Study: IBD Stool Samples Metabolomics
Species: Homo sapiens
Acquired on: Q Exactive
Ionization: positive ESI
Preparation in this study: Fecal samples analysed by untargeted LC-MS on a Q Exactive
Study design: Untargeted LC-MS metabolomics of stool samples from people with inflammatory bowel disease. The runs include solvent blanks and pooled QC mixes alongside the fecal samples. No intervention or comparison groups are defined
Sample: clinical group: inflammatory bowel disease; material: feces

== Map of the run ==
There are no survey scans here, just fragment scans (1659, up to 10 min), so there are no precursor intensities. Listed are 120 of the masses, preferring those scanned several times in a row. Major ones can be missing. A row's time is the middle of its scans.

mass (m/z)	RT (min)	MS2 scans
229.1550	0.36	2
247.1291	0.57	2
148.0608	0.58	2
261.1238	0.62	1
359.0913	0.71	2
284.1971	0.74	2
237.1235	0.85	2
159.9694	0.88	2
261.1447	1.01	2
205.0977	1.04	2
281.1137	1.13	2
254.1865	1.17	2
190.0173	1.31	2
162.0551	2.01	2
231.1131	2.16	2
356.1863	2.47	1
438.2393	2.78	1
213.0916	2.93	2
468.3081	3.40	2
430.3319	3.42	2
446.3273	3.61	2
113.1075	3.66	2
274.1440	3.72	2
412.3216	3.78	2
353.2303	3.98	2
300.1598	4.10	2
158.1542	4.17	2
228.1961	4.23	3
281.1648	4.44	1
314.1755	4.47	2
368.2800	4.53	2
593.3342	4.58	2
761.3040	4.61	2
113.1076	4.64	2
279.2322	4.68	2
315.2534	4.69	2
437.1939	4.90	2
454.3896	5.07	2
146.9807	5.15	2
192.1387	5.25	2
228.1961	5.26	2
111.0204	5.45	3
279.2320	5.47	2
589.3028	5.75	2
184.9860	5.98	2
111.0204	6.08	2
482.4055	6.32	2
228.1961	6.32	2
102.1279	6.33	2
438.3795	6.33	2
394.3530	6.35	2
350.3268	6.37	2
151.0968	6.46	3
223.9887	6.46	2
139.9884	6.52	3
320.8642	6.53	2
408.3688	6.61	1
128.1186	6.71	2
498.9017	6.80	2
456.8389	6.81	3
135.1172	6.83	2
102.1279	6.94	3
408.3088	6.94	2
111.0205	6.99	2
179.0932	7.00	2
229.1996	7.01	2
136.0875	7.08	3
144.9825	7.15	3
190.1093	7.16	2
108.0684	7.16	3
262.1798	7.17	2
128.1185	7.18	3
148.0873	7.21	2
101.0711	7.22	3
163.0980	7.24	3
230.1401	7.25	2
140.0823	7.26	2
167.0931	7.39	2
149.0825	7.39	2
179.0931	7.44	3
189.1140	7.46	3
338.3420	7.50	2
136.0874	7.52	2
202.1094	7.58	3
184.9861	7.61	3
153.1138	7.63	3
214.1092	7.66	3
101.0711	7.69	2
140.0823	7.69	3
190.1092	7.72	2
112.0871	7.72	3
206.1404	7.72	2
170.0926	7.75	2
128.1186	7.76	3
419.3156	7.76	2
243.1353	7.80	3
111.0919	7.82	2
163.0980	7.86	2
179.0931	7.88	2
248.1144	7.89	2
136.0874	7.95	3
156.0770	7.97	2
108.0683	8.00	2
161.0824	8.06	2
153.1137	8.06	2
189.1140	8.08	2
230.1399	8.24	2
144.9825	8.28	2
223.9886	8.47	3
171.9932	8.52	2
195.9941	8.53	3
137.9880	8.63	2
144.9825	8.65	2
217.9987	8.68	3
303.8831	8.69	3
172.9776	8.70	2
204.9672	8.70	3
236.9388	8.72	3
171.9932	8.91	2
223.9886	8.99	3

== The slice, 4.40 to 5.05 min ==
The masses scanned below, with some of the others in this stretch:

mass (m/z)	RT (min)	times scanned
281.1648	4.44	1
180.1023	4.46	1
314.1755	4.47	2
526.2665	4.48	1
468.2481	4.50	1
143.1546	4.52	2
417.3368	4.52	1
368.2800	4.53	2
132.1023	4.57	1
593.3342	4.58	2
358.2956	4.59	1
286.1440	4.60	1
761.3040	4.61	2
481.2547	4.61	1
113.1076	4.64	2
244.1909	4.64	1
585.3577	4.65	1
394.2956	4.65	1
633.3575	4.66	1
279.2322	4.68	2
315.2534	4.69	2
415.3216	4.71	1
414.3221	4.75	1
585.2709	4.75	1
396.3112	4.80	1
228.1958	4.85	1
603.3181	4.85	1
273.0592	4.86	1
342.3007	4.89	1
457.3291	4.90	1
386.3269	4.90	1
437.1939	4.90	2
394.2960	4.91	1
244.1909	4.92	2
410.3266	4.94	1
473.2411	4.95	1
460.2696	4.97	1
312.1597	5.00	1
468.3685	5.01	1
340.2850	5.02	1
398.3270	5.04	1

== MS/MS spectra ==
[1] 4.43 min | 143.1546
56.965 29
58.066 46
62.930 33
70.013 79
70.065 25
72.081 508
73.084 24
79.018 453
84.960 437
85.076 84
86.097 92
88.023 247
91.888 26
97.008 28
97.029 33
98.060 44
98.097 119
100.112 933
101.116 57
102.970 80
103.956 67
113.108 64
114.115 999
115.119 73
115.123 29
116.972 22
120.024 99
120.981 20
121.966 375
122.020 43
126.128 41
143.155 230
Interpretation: Composition C8H19N2+; not identified further. (p = 0.90).
Assigned peaks:
58.066 = C3H8N+
72.081 = C4H10N+
85.076 = C4H9N2+
86.097 = C5H12N+
98.097 = C6H12N+
100.112 = C6H14N+
113.108 = C6H13N2+
126.128 = C8H16N+
143.155 = C8H19N2+ (precursor)

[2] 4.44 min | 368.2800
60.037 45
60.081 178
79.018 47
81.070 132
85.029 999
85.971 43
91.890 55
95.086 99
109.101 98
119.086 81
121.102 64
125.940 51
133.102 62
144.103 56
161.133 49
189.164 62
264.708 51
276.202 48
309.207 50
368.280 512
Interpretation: acylcarnitine; CAR 14:2; C21H37NO4; [M+H]+.
Assigned peaks:
60.081 = C3H10N+
79.018 = C5H3O+
81.070 = C6H9+
85.029 = C4H5O2+
95.086 = C7H11+
109.101 = C8H13+
119.086 = C9H11+
121.102 = C9H13+
133.102 = C10H13+
144.103 = C7H14NO2+
161.133 = C12H17+
189.164 = C14H21+
309.207 = C18H29O4+
368.280 = C21H38NO4+ (precursor)

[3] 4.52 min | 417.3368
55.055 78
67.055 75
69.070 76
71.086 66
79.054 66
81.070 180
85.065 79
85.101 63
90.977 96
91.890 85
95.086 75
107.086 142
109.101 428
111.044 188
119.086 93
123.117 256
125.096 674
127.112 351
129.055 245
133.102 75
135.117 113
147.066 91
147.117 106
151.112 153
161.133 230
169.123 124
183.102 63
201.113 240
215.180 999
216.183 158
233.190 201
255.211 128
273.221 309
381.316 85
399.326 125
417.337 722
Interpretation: Composition C27H45O3+; not identified further. (p = 1.00).
Assigned peaks:
55.055 = C4H7+
67.055 = C5H7+
69.070 = C5H9+
71.086 = C5H11+
79.054 = C6H7+
81.070 = C6H9+
85.065 = C5H9O+
85.101 = C6H13+
95.086 = C7H11+
107.086 = C8H11+
109.101 = C8H13+
111.044 = C6H7O2+
119.086 = C9H11+
123.117 = C9H15+
125.096 = C8H13O+
127.112 = C8H15O+
129.055 = C6H9O3+
133.102 = C10H13+
135.117 = C10H15+
147.117 = C11H15+
151.112 = C10H15O+
161.133 = C12H17+
169.123 = C10H17O2+
183.102 = C10H15O3+
215.180 = C16H23+
233.190 = C16H25O+
255.211 = C19H27+
273.221 = C19H29O+
381.316 = C27H41O+
399.326 = C27H43O2+
417.337 = C27H45O3+ (precursor)

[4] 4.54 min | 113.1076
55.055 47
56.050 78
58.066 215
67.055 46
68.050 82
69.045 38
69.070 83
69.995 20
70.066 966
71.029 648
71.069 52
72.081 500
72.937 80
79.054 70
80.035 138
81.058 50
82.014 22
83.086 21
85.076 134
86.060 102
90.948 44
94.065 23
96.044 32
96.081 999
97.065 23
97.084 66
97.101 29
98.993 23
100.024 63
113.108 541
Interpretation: Composition C6H13N2+; not identified further. (p = 1.00).
Assigned peaks:
55.055 = C4H7+
56.050 = C3H6N+
58.066 = C3H8N+
67.055 = C5H7+
68.050 = C4H6N+
69.070 = C5H9+
70.066 = C4H8N+
72.081 = C4H10N+
85.076 = C4H9N2+
96.081 = C6H10N+
113.108 = C6H13N2+ (precursor)

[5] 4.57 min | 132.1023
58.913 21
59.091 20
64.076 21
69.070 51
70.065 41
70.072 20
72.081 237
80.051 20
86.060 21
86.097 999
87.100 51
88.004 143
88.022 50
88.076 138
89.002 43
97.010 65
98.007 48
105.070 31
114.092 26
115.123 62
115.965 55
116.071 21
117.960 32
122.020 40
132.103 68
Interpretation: Likely formula C6H13NO2 ([M+H]+, ion C6H14NO2+). (p = 0.95). Class: Carboxylic acids and derivatives.
Candidates for C6H13NO2 [M+H]+, with the chance of each:
Leucine, CC(C)CC(N)C(=O)O 13%
Isoleucine, CCC(C)C(N)C(=O)O 6%
Norleucine, CCCCC(N)C(=O)O 4%
something else 77%
Assigned peaks:
69.070 = C5H9+
70.065 = C4H8N+
72.081 = C4H10N+
86.097 = C5H12N+
88.076 = C4H10NO+
132.103 = C6H14NO2+ (precursor)

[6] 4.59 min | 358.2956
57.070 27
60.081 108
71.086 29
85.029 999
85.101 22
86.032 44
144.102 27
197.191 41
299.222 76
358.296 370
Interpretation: Fragments are those of a acylcarnitine. Mass fits CAR 13:0, C20H39NO4, as [M+H]+.
Assigned peaks:
60.081 = C3H10N+
85.029 = C4H5O2+
197.191 = C13H25O+
299.222 = C17H31O4+
358.296 = C20H40NO4+ (precursor)

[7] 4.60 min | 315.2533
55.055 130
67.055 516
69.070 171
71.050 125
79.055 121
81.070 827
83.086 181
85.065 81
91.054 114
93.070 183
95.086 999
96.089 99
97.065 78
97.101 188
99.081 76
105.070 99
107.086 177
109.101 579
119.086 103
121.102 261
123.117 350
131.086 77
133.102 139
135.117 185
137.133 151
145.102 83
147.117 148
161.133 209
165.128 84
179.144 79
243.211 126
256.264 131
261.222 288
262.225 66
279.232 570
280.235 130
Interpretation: Likely formula C18H34O4 ([M+H]+, ion C18H35O4+). (p = 0.79).
Candidates for C18H34O4 [M+H]+, with the chance of each:
18-hydroxy-(9,10)-epoxy-octadecanoate, O=C(O)CCCCCCCC1OC1CCCCCCCCO 10%
something else 90%
Assigned peaks:
55.055 = C4H7+
67.055 = C5H7+
69.070 = C5H9+
71.050 = C4H7O+
79.055 = C6H7+
81.070 = C6H9+
83.086 = C6H11+
85.065 = C5H9O+
91.054 = C7H7+
93.070 = C7H9+
95.086 = C7H11+
97.065 = C6H9O+
97.101 = C7H13+
99.081 = C6H11O+
105.070 = C8H9+
107.086 = C8H11+
109.101 = C8H13+
119.086 = C9H11+
121.102 = C9H13+
123.117 = C9H15+
131.086 = C10H11+
133.102 = C10H13+
135.117 = C10H15+
137.133 = C10H17+
145.102 = C11H13+
147.117 = C11H15+
161.133 = C12H17+
165.128 = C11H17O+
243.211 = C18H27+
261.222 = C18H29O+
279.232 = C18H31O2+

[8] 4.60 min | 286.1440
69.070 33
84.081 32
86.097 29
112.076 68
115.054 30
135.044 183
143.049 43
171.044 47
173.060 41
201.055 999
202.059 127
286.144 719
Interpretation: Piperine, C17H19NO3, [M+H]+, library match (level 2). SMILES O=C(C=CC=Cc1ccc2c(c1)OCO2)N1CCCCC1. (Alkaloids and derivatives).
Assigned peaks:
69.070 = C5H9+
84.081 = C5H10N+ tetrahydropyridinium (piperidine type)
86.097 = C5H12N+ (piece *N1CCCCC1)
112.076 = C6H10NO+ (piece *C(=O)N1CCCCC1)
115.054 = C9H7+
135.044 = C8H7O2+
143.049 = C10H7O+
171.044 = C11H7O2+
173.060 = C11H9O2+ (piece *C=CC=Cc1ccc2c(c1)OCO2)
201.055 = C12H9O3+ (piece *C(=O)C=CC=Cc1ccc2c(c1)OCO2)
286.144 = C17H20NO3+ (precursor)

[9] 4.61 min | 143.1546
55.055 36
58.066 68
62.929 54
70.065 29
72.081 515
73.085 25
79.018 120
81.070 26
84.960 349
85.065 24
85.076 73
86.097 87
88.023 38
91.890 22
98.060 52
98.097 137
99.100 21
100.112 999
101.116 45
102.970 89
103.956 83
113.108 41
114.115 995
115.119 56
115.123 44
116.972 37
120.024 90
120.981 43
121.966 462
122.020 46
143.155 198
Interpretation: Composition C8H19N2+; not identified further. (p = 0.90).
Assigned peaks:
58.066 = C3H8N+
72.081 = C4H10N+
85.076 = C4H9N2+
86.097 = C5H12N+
98.097 = C6H12N+
100.112 = C6H14N+
113.108 = C6H13N2+
115.123 = C6H15N2+
143.155 = C8H19N2+ (precursor)

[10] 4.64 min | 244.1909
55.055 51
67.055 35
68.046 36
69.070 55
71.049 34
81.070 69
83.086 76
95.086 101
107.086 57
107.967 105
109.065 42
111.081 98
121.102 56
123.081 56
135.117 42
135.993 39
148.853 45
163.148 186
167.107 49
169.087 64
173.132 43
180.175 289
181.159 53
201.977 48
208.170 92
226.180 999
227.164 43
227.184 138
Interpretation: Likely formula C13H25NO3 ([M+H]+, ion C13H26NO3+). (p = 0.94). Class: Fatty Acyls.
Candidates for C13H25NO3 [M+H]+, with the chance of each:
13-amino-13-oxotridecanoic acid, NC(=O)CCCCCCCCCCCC(=O)O (in silico) 21%
something else 79%
Assigned peaks:
55.055 = C4H7+
69.070 = C5H9+
81.070 = C6H9+
83.086 = C6H11+
95.086 = C7H11+
107.086 = C8H11+
109.065 = C7H9O+
111.081 = C7H11O+
121.102 = C9H13+
123.081 = C8H11O+
135.117 = C10H15+
163.148 = C12H19+
167.107 = C10H15O2+
173.132 = C13H17+
180.175 = C12H22N+
181.159 = C12H21O+
208.170 = C13H22NO+
226.180 = C13H24NO2+
227.164 = C13H23O3+

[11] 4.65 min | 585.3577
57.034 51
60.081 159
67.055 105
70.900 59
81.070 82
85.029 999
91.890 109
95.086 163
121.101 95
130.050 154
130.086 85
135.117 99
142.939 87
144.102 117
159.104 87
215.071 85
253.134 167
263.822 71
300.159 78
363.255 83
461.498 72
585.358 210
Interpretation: Small ions: 144.102 C7H14NO2+, 135.117 C10H15+, 130.086 C6H12NO2+, 130.050 C5H8NO3+, 121.101 C9H13+, 95.086 C7H11+, 85.029 C4H5O2+, 81.070 C6H9+, 67.055 C5H7+, 60.081 C3H10N+. Formula: undetermined. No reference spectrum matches.

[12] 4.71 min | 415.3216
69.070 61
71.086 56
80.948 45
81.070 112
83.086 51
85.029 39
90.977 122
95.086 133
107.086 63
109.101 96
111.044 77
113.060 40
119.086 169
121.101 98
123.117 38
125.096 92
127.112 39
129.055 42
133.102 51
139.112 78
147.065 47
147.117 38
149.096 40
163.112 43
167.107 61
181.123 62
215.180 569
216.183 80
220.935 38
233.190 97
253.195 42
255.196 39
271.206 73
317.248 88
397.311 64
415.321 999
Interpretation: Composition C27H43O3+; not identified further. (p = 1.00).
Assigned peaks:
69.070 = C5H9+
71.086 = C5H11+
81.070 = C6H9+
83.086 = C6H11+
85.029 = C4H5O2+
95.086 = C7H11+
107.086 = C8H11+
109.101 = C8H13+
111.044 = C6H7O2+
113.060 = C6H9O2+
119.086 = C9H11+
121.101 = C9H13+
123.117 = C9H15+
125.096 = C8H13O+
127.112 = C8H15O+
129.055 = C6H9O3+
133.102 = C10H13+
139.112 = C9H15O+
147.117 = C11H15+
149.096 = C10H13O+
163.112 = C11H15O+
167.107 = C10H15O2+
181.123 = C11H17O2+
215.180 = C16H23+
233.190 = C16H25O+
253.195 = C19H25+
255.196 = C15H27O3+
271.206 = C19H27O+
317.248 = C21H33O2+
397.311 = C27H41O2+
415.321 = C27H43O3+ (precursor)

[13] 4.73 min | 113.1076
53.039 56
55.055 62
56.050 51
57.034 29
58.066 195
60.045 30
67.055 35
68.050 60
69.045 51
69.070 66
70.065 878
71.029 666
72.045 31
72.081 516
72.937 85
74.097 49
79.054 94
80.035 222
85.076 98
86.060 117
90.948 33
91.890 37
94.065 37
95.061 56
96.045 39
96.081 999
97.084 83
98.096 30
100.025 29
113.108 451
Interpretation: Composition C6H13N2+; not identified further. (p = 1.00).
Assigned peaks:
53.039 = C4H5+
55.055 = C4H7+
56.050 = C3H6N+
58.066 = C3H8N+
68.050 = C4H6N+
69.045 = C3H5N2+
69.070 = C5H9+
70.065 = C4H8N+
72.081 = C4H10N+
74.097 = C4H12N+
85.076 = C4H9N2+
96.081 = C6H10N+
113.108 = C6H13N2+ (precursor)

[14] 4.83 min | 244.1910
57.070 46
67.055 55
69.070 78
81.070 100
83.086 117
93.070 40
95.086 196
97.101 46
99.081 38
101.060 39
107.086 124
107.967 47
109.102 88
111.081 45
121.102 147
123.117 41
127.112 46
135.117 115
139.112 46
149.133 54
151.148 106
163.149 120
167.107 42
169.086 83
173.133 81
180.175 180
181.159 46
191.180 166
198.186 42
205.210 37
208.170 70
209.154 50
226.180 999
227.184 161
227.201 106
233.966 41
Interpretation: Likely formula C13H25NO3 ([M+H]+, ion C13H26NO3+). (p = 0.93). Class: Fatty Acyls.
Candidates for C13H25NO3 [M+H]+, with the chance of each:
13-amino-13-oxotridecanoic acid, NC(=O)CCCCCCCCCCCC(=O)O (in silico) 21%
something else 79%
Assigned peaks:
57.070 = C4H9+
67.055 = C5H7+
69.070 = C5H9+
81.070 = C6H9+
83.086 = C6H11+
93.070 = C7H9+
95.086 = C7H11+
97.101 = C7H13+
107.086 = C8H11+
109.102 = C8H13+
111.081 = C7H11O+
121.102 = C9H13+
123.117 = C9H15+
127.112 = C8H15O+
135.117 = C10H15+
139.112 = C9H15O+
149.133 = C11H17+
151.148 = C11H19+
163.149 = C12H19+
167.107 = C10H15O2+
173.133 = C13H17+
180.175 = C12H22N+
181.159 = C12H21O+
198.186 = C12H24NO+
208.170 = C13H22NO+
209.154 = C13H21O2+
226.180 = C13H24NO2+

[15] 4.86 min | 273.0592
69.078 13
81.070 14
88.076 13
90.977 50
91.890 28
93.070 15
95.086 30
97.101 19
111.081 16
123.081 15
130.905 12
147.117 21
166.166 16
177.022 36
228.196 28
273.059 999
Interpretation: Small ions: 111.081 C7H11O+, 93.070 C7H9+, 81.070 C6H9+. Formula: undetermined. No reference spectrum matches.

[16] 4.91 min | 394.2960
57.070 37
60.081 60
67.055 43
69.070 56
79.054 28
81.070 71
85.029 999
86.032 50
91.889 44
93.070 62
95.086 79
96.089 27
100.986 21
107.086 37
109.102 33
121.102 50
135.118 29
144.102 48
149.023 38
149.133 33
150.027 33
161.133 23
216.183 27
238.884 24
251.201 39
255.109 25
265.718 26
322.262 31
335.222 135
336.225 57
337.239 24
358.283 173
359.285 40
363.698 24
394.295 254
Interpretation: Lipid: CAR 16:3 (C23H39NO4, [M+H]+).
Assigned peaks:
60.081 = C3H10N+
67.055 = C5H7+
69.070 = C5H9+
81.070 = C6H9+
85.029 = C4H5O2+
93.070 = C7H9+
95.086 = C7H11+
121.102 = C9H13+
144.102 = C7H14NO2+
335.222 = C20H31O4+
394.295 = C23H40NO4+ (precursor)

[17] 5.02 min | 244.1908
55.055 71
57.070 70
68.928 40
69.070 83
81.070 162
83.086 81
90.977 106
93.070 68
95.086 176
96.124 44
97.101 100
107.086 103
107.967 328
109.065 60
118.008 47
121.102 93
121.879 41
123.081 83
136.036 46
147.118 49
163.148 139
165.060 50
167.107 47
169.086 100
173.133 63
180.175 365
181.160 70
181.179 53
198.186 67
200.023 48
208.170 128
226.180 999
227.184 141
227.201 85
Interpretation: Likely formula C13H25NO3 ([M+H]+, ion C13H26NO3+). (p = 0.95). Class: Fatty Acyls.
Candidates for C13H25NO3 [M+H]+, with the chance of each:
13-amino-13-oxotridecanoic acid, NC(=O)CCCCCCCCCCCC(=O)O (in silico) 13%
N-Undecanoylglycine, CCCCCCCCCCC(=O)NCC(=O)O 5%
something else 82%
Assigned peaks:
55.055 = C4H7+
57.070 = C4H9+
69.070 = C5H9+
81.070 = C6H9+
83.086 = C6H11+
93.070 = C7H9+
95.086 = C7H11+
97.101 = C7H13+
107.086 = C8H11+
109.065 = C7H9O+
121.102 = C9H13+
123.081 = C8H11O+
147.118 = C11H15+
163.148 = C12H19+
167.107 = C10H15O2+
173.133 = C13H17+
180.175 = C12H22N+
181.160 = C12H21O+
198.186 = C12H24NO+
208.170 = C13H22NO+
226.180 = C13H24NO2+

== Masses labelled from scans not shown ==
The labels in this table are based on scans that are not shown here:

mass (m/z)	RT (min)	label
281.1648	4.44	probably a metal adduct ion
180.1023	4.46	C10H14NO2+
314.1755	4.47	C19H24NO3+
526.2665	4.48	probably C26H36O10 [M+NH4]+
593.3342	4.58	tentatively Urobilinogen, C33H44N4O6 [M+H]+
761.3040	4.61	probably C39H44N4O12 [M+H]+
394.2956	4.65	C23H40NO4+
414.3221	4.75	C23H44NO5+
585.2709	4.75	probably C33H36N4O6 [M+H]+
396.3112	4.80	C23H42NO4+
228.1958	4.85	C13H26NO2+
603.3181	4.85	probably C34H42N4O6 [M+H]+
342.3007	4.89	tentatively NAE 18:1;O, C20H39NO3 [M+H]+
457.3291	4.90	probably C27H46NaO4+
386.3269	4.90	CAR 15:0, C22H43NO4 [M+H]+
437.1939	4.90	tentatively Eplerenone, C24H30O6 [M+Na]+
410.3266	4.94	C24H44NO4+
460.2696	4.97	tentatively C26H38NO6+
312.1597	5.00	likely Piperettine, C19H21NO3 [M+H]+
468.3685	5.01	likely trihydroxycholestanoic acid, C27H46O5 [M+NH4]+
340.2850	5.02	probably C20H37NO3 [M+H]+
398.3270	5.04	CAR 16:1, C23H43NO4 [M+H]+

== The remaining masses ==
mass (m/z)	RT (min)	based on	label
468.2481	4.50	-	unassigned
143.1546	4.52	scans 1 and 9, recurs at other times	C8H19N2+ (perhaps background, or a peak's tail)
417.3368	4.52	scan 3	C27H45O3+
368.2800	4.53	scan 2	CAR 14:2, C21H37NO4 [M+H]+
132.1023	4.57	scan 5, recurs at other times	probably C6H13NO2 [M+H]+ (perhaps background, or a peak's tail)
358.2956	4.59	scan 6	CAR 13:0, C20H39NO4 [M+H]+
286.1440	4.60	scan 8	putatively Piperine, C17H19NO3 [M+H]+
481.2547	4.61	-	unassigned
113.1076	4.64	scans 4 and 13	C6H13N2+
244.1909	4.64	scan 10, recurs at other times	probably C13H25NO3 [M+H]+ (perhaps background, or a peak's tail)
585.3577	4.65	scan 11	unassigned
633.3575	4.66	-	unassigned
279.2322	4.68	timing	probably [M+H-2H2O]+ of the molecule that gives 315.2534 (C18H34O4)
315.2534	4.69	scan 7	probably C18H34O4 [M+H]+
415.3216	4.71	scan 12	C27H43O3+
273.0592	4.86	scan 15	unassigned
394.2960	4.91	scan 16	CAR 16:3, C23H39NO4 [M+H]+
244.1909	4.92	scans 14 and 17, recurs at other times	probably C13H25NO3 [M+H]+ (perhaps background, or a peak's tail)
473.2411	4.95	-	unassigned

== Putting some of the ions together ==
- At 4.69 min, 2 masses probably come from one molecule, C18H34O4: 315.2534 [M+H]+ and 279.2322 [M+H-2H2O]+.